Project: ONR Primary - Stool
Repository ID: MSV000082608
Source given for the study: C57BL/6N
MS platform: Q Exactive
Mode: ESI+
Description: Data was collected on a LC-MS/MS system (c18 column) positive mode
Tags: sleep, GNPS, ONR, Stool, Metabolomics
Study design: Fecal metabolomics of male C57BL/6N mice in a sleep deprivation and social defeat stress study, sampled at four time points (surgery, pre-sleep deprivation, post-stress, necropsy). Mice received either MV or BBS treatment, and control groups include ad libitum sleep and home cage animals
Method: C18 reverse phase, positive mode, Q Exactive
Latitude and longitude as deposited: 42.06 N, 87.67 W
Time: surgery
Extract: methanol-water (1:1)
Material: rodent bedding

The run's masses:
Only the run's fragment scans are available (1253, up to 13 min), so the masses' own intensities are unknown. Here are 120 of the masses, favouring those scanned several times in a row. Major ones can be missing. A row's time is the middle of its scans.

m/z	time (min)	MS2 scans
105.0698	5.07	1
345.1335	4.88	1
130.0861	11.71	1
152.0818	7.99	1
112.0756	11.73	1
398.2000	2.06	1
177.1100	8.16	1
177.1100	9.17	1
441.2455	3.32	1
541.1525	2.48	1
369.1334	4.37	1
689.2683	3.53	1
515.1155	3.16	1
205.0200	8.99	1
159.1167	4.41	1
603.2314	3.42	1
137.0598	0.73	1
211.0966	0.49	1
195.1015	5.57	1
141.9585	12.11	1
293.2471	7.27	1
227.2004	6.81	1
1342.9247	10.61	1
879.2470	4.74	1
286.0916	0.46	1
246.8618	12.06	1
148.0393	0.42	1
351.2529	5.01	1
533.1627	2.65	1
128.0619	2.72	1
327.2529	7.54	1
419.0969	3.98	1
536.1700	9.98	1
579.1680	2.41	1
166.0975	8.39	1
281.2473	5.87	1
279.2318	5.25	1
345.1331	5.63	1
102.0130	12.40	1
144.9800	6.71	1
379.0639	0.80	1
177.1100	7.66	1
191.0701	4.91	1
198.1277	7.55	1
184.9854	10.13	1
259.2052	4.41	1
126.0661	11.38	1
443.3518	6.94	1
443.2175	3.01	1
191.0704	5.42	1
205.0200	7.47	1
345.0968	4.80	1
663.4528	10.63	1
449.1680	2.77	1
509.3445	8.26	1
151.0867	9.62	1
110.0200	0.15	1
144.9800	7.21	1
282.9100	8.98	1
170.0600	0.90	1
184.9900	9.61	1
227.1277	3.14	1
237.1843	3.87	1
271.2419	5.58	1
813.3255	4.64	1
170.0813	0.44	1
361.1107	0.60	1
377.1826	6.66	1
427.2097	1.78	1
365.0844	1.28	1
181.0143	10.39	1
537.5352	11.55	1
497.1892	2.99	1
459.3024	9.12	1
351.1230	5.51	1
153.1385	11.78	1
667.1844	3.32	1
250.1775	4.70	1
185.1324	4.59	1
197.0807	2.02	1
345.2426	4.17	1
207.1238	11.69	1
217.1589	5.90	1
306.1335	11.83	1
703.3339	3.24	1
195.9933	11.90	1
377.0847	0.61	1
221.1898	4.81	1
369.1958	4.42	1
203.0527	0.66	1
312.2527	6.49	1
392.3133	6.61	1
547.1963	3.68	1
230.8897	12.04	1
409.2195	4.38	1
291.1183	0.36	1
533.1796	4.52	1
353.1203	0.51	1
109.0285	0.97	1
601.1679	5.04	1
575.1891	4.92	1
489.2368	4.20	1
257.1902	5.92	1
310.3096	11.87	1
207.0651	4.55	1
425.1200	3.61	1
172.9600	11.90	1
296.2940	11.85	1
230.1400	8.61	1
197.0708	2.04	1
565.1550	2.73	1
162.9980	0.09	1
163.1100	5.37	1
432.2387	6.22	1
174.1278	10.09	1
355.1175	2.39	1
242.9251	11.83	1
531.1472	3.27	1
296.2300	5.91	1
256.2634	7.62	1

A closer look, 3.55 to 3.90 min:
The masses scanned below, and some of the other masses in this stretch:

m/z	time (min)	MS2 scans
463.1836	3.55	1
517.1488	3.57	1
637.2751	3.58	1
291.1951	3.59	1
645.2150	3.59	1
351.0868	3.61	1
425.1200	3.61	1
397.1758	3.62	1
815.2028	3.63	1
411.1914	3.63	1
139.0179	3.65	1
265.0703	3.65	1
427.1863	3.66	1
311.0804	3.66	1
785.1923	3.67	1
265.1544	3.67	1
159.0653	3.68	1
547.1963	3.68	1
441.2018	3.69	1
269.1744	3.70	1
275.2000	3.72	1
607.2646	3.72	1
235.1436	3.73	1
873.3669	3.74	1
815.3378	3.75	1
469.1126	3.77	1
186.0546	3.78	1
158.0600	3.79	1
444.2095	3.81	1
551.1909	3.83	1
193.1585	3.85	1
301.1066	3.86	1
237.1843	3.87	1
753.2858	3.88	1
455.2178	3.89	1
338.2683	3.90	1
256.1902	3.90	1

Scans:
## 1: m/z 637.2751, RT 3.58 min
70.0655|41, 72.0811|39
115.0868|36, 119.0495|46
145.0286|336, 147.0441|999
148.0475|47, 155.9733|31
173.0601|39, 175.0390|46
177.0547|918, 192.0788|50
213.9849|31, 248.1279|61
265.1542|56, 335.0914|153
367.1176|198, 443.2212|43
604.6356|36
Candidate ion formulas, none certain: C34H41N2O10+, score 0.28.

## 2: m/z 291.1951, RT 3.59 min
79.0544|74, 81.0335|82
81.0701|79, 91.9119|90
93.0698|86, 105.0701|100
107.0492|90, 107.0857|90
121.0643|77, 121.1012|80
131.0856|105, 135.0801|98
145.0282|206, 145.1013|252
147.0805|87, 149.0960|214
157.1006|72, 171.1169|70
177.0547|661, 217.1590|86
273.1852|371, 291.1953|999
The ion is C18H27O3+.
Fragment ions:
79.0544 C6H7+
81.0335 C5H5O+
81.0701 C6H9+
93.0698 C7H9+
105.0701 C8H9+
107.0492 C7H7O+
107.0857 C8H11+
121.0643 C8H9O+
121.1012 C9H13+
131.0856 C10H11+
135.0801 C9H11O+
145.0282 C9H5O2+
145.1013 C11H13+
147.0805 C10H11O+
149.0960 C10H13O+
157.1006 C12H13+
171.1169 C13H15+
177.0547 C10H9O3+
217.1590 C15H21O+ loss of C3H6O2
273.1852 C18H25O2+ loss of H2O
291.1953 precursor

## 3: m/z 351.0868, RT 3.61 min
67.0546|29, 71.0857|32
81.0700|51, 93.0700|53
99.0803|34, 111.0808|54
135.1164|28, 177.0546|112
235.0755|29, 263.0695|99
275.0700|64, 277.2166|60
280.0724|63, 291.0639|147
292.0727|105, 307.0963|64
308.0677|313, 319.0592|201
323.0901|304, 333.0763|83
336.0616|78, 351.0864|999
The ion is C20H15O6+.
Fragment ions:
67.0546 C5H7+
177.0546 C10H9O3+
235.0755 C16H11O2+
263.0695 C17H11O3+ loss of C3H4O3
275.0700 C18H11O3+ loss of C2H4O3
280.0724 C17H12O4+•
292.0727 C18H12O4+•
307.0963 C19H15O4+ loss of CO2
308.0677 C18H12O5+•
319.0592 C19H11O5+ loss of CH4O
333.0763 C20H13O5+ loss of H2O
336.0616 C19H12O6+•
351.0864 precursor

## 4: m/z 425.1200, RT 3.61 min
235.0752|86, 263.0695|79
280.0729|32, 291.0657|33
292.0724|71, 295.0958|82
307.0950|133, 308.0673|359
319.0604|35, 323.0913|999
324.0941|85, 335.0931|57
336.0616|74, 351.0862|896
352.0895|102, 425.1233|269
Tentative composition C21H22NaO8+. Another ion of the same compound would help confirm this.
Fragment ions:
235.0752 C16H11O2+
263.0695 C17H11O3+
295.0958 C18H15O4+
307.0950 C17H16NaO4+
308.0673 C18H12O5+•
323.0913 C19H15O5+
351.0862 C20H15O6+
425.1233 precursor

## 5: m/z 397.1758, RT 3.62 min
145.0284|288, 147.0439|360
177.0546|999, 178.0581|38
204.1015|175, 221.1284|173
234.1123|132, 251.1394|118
Ion C22H25N2O5+, likely [M+H]+ of C22H24N2O5; structure open.
Fragment ions:
145.0284 C9H5O2+
147.0439 C9H7O2+
177.0546 C10H9O3+
204.1015 C12H14NO2+
221.1284 C12H17N2O2+
234.1123 C13H16NO3+
251.1394 C13H19N2O3+

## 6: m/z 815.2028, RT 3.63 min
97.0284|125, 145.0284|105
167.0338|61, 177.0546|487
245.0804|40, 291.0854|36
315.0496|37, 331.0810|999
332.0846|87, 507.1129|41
COc1cc(-c2cc(=O)c3c(O)cc(OC4OC(C(=O)O)C(O)C(O)C4OC4OC(COC(=O)C=Cc5ccc(O)cc5)C(O)C(O)C4O)cc3o2)cc(OC)c1O or a close isomer (C38H38O20, [M+H]+).
Fragment ions:
97.0284 C5H5O2+
145.0284 C9H5O2+
167.0338 C8H7O4+
177.0546 C10H9O3+
245.0804 C14H13O4+
331.0810 C17H15O7+
507.1129 C23H23O13+

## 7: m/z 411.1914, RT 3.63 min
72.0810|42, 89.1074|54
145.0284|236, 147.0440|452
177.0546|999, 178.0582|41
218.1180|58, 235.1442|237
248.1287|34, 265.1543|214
[M+H]+ of C23H26N2O5, probably COc1cc(C=CC(=O)NCCCCNC(=O)C=Cc2ccc(O)cc2)ccc1O.
Candidates for C23H26N2O5 [M+H]+, with the chance of each:
COc1cc(C=CC(=O)NCCCCNC(=O)C=Cc2ccc(O)cc2)ccc1O: 73%
Coumaroyl feruloylputrescine, COc1cc(C=CC(=O)N(CCCCN)C(=O)C=Cc2ccc(O)cc2)ccc1O: 4%
something else: 23%
Fragment ions:
72.0810 C4H10N+
89.1074 C4H13N2+
145.0284 C9H5O2+
147.0440 C9H7O2+ coumaroyl acylium
177.0546 C10H9O3+ feruloyl acylium
218.1180 C13H16NO2+ from *CCCCNC(=O)C=Cc1ccc(O)cc1
235.1442 C13H19N2O2+ from *NCCCCNC(=O)C=Cc1ccc(O)cc1
265.1543 C14H21N2O3+

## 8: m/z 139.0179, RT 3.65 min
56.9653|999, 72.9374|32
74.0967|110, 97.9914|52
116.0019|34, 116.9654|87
Likely inorganic or metal-containing ion.

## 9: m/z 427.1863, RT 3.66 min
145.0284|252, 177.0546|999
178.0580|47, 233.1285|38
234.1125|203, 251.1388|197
Tentatively COc1cc(C=CC(=O)NCCCNC(=O)C=Cc2ccc(O)c(OC)c2)ccc1O (C23H26N2O6, [M+H]+).
Candidates for C23H26N2O6 [M+H]+, with the chance of each:
COc1cc(C=CC(=O)NCCCNC(=O)C=Cc2ccc(O)c(OC)c2)ccc1O: 57%
something else: 43%
Fragment ions:
145.0284 C9H5O2+
177.0546 C10H9O3+
234.1125 C13H16NO3+
251.1388 C13H19N2O3+

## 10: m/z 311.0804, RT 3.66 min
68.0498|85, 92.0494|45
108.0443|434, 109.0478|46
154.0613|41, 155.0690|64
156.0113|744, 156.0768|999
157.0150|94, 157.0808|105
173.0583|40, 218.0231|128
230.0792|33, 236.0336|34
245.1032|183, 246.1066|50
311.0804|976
[M+H]+ of C12H14N4O4S, probably Sulfadimethoxine, COc1cc(NS(=O)(=O)c2ccc(N)cc2)nc(OC)n1.
Candidates for C12H14N4O4S [M+H]+, with the chance of each:
Sulfadimethoxine, COc1cc(NS(=O)(=O)c2ccc(N)cc2)nc(OC)n1: 79%
sulphamoprine, COc1cc(OC)nc(NS(=O)(=O)c2ccc(N)cc2)n1: 9%
Sulfadoxine, COc1ncnc(NS(=O)(=O)c2ccc(N)cc2)c1OC: 5%
something else: 7%
Fragment ions:
68.0498 C4H6N+
92.0494 C6H6N+ from *c1ccc(N)cc1
108.0443 C6H6NO+
154.0613 C6H8N3O2+ from *Nc1cc(OC)nc(OC)n1
156.0113 C6H6NO2S+ from *S(=O)(=O)c1ccc(N)cc1
156.0768 C6H10N3O2+ from *Nc1cc(OC)nc(OC)n1
218.0231 C6H8N3O4S+ from *S(=O)(=O)Nc1cc(OC)nc(OC)n1
245.1032 C12H13N4O2+ loss of H2O2S
311.0804 precursor

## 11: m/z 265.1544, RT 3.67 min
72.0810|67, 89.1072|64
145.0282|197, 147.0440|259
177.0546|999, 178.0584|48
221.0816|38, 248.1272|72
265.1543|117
[M+H]+ of Feruloylputrescine (C14H20N2O3); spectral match. COc1cc(C=CC(=O)NCCCCN)ccc1O.
Fragment ions:
72.0810 C4H10N+ from *CCCCN
89.1072 C4H13N2+ from *NCCCCN
145.0282 C9H5O2+
177.0546 C10H9O3+ feruloyl acylium
248.1272 C14H18NO3+ loss of NH3
265.1543 precursor

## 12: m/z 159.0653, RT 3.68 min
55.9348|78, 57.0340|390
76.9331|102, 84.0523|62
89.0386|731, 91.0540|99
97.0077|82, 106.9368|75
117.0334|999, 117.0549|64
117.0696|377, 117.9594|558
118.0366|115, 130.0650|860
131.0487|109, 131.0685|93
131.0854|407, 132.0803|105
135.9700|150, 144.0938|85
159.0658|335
Tentative composition C7H11O4+. This scan alone may not settle the call.

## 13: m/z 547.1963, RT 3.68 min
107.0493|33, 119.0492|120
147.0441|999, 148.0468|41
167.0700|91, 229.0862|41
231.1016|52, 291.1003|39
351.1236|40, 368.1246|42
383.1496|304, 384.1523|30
Ion C31H31O9+, likely [M+H]+ of C31H30O9; structure open.
Fragment ions:
119.0492 C8H7O+
147.0441 C9H7O2+
167.0700 C9H11O3+
229.0862 C14H13O3+
231.1016 C14H15O3+
351.1236 C21H19O5+
383.1496 C22H23O6+

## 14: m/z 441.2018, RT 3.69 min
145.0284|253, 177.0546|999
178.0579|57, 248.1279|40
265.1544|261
Neutral formula C24H28N2O6 ([M+H]+); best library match Diferuloyl putrescine, SMILES C(=CC(=O)NCCCCNC(=O)C=Cc1ccc(O)c(OC)c1)c1ccc(O)c(OC)c1.
Fragment ions:
145.0284 C9H5O2+
177.0546 C10H9O3+ feruloyl acylium
248.1279 C14H18NO3+ from *CCCCNC(=O)C=Cc1ccc(O)c(OC)c1
265.1544 C14H21N2O3+ from *NCCCCNC(=O)C=Cc1ccc(O)c(OC)c1

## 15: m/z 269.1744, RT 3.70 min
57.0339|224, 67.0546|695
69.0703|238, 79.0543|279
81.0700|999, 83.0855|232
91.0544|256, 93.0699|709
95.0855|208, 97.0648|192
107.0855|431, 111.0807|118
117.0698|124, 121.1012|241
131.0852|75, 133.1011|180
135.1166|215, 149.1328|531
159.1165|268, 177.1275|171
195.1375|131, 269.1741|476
The ion is C15H25O4+.
Fragment ions:
57.0339 C3H5O+
67.0546 C5H7+
69.0703 C5H9+
79.0543 C6H7+
81.0700 C6H9+
83.0855 C6H11+
91.0544 C7H7+
93.0699 C7H9+
95.0855 C7H11+
97.0648 C6H9O+
107.0855 C8H11+
111.0807 C7H11O+
117.0698 C9H9+
121.1012 C9H13+
131.0852 C10H11+
133.1011 C10H13+
135.1166 C10H15+
149.1328 C11H17+
159.1165 C12H15+
177.1275 C12H17O+ loss of C3H8O3
195.1375 C12H19O2+ loss of C3H6O2
269.1741 precursor

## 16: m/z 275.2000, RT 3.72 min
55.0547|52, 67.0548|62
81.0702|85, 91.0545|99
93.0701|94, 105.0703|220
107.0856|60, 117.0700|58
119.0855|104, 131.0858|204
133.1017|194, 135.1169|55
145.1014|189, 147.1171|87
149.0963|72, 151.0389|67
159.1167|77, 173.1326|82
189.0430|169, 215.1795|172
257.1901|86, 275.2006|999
The ion is C18H27O2+.
Fragment ions:
55.0547 C4H7+
67.0548 C5H7+
81.0702 C6H9+
91.0545 C7H7+
93.0701 C7H9+
105.0703 C8H9+
107.0856 C8H11+
117.0700 C9H9+
119.0855 C9H11+
131.0858 C10H11+
133.1017 C10H13+
135.1169 C10H15+
145.1014 C11H13+
147.1171 C11H15+
149.0963 C10H13O+
159.1167 C12H15+
173.1326 C13H17+
215.1795 C16H23+ loss of C2H4O2
257.1901 C18H25O+ loss of H2O
275.2006 precursor

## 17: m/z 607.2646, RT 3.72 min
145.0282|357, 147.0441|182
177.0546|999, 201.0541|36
Tentative composition C33H39N2O9+.
Fragment ions:
145.0282 C9H5O2+
147.0441 C9H7O2+
177.0546 C10H9O3+

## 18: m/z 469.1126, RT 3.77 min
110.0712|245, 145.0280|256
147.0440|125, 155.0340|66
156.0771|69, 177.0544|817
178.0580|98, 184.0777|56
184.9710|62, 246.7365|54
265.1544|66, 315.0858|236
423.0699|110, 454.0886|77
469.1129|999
Neutral losses: C2H6O to 423.0699. Fragments with one fitting formula: 156.0771 C6H10N3O2+, 155.0340 C7H7O4+, 110.0712 C5H8N3+. Possible markers: 110.0712 (histidine immonium).

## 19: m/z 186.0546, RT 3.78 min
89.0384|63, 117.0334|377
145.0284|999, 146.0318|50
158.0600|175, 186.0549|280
The ion is C11H8NO2+.
Fragment ions:
89.0384 C7H5+ loss of C4H3NO2
117.0334 C8H5O+ loss of C3H3NO
145.0284 C9H5O2+ loss of C2H3N
158.0600 C10H8NO+ loss of CO
186.0549 precursor

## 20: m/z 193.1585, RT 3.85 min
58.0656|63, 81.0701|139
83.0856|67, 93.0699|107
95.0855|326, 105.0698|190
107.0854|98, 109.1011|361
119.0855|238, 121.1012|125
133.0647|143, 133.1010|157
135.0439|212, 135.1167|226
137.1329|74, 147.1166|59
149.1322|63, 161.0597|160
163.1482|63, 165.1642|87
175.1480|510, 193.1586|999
The ion is C13H21O+.
Fragment ions:
81.0701 C6H9+
83.0856 C6H11+
93.0699 C7H9+
95.0855 C7H11+ loss of C6H10O
105.0698 C8H9+ loss of C5H12O
107.0854 C8H11+ loss of C5H10O
109.1011 C8H13+ loss of C5H8O
119.0855 C9H11+ loss of C4H10O
121.1012 C9H13+ loss of C4H8O
133.1010 C10H13+ loss of C3H8O
135.1167 C10H15+ loss of C3H6O
137.1329 C10H17+ loss of C3H4O
147.1166 C11H15+ loss of C2H6O
149.1322 C11H17+ loss of C2H4O
163.1482 C12H19+ loss of CH2O
165.1642 C12H21+ loss of CO
175.1480 C13H19+ loss of H2O
193.1586 precursor

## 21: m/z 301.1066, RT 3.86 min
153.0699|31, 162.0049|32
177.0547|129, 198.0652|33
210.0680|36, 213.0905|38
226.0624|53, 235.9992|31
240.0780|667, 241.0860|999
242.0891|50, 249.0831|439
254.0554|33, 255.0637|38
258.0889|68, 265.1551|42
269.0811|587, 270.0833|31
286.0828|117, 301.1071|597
[M+H]+ of C17H16O5; a weak lead is 3,4,6-trimethoxyphenanthrene-2,7-diol, COc1cc2c(ccc3cc(O)c(OC)c(OC)c32)cc1O or something close to it.
Fragment ions:
177.0547 C10H9O3+
240.0780 C15H12O3+•
241.0860 C15H13O3+ loss of C2H4O2
269.0811 C16H13O4+ loss of CH4O
286.0828 C16H14O5+•
301.1071 precursor

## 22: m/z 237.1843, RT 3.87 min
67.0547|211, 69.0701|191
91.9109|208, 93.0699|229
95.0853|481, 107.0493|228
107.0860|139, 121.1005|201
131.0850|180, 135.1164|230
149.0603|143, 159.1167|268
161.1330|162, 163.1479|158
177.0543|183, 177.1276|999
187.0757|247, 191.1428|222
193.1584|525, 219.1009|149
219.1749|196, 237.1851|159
Ion C15H25O2+, likely [M+H]+ of C15H24O2; structure open.
Fragment ions:
67.0547 C5H7+
69.0701 C5H9+
93.0699 C7H9+
95.0853 C7H11+
107.0493 C7H7O+
107.0860 C8H11+
121.1005 C9H13+
135.1164 C10H15+
159.1167 C12H15+
161.1330 C12H17+ loss of C3H8O2
163.1479 C12H19+ loss of C3H6O2
177.1276 C12H17O+ loss of C3H8O
191.1428 C13H19O+ loss of C2H6O
193.1584 C13H21O+ loss of C2H4O
219.1749 C15H23O+ loss of H2O
237.1851 precursor

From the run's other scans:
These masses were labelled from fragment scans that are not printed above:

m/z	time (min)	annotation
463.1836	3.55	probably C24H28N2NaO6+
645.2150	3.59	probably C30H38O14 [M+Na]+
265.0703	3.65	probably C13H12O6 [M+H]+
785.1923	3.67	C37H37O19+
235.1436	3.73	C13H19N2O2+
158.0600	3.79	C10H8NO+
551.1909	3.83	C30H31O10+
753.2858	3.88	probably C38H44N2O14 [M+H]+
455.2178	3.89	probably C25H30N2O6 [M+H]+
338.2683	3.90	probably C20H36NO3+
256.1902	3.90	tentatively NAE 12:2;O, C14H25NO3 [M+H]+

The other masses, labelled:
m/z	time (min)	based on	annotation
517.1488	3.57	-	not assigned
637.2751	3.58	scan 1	not assigned
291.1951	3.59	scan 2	C18H27O3+
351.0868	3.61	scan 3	C20H15O6+
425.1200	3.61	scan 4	tentatively C21H22NaO8+
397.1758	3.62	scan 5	probably C22H24N2O5 [M+H]+
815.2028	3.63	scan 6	COc1cc(-c2cc(=O)c3c(O)cc(OC4OC(C(=O)O)C(O)C(O)C4OC4OC(COC(=O)C=Cc5ccc(O)cc5)C(O)C(O)C4O)cc3o2)cc(OC)c1O or an isomer, C38H38O20 [M+H]+
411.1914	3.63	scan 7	likely COc1cc(C=CC(=O)NCCCCNC(=O)C=Cc2ccc(O)cc2)ccc1O, C23H26N2O5 [M+H]+
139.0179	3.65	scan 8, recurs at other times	probably an inorganic or metal-containing ion (perhaps background, or a peak's tail)
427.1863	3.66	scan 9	tentatively COc1cc(C=CC(=O)NCCCNC(=O)C=Cc2ccc(O)c(OC)c2)ccc1O, C23H26N2O6 [M+H]+
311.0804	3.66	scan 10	likely Sulfadimethoxine, C12H14N4O4S [M+H]+, often an added standard
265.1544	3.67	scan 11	putatively Feruloylputrescine, C14H20N2O3 [M+H]+
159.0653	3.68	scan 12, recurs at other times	tentatively C7H11O4+ (perhaps background, or a peak's tail)
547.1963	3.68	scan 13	probably C31H30O9 [M+H]+
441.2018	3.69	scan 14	putatively Diferuloyl putrescine, C24H28N2O6 [M+H]+
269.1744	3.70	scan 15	C15H25O4+
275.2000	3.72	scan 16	C18H27O2+
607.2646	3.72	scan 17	tentatively C33H39N2O9+
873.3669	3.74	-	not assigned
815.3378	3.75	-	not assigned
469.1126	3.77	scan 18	not assigned
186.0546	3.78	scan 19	C11H8NO2+
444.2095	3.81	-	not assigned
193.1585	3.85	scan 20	C13H21O+
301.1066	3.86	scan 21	tentatively 3,4,6-trimethoxyphenanthrene-2,7-diol or an isomer, C17H16O5 [M+H]+
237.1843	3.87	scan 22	probably C15H24O2 [M+H]+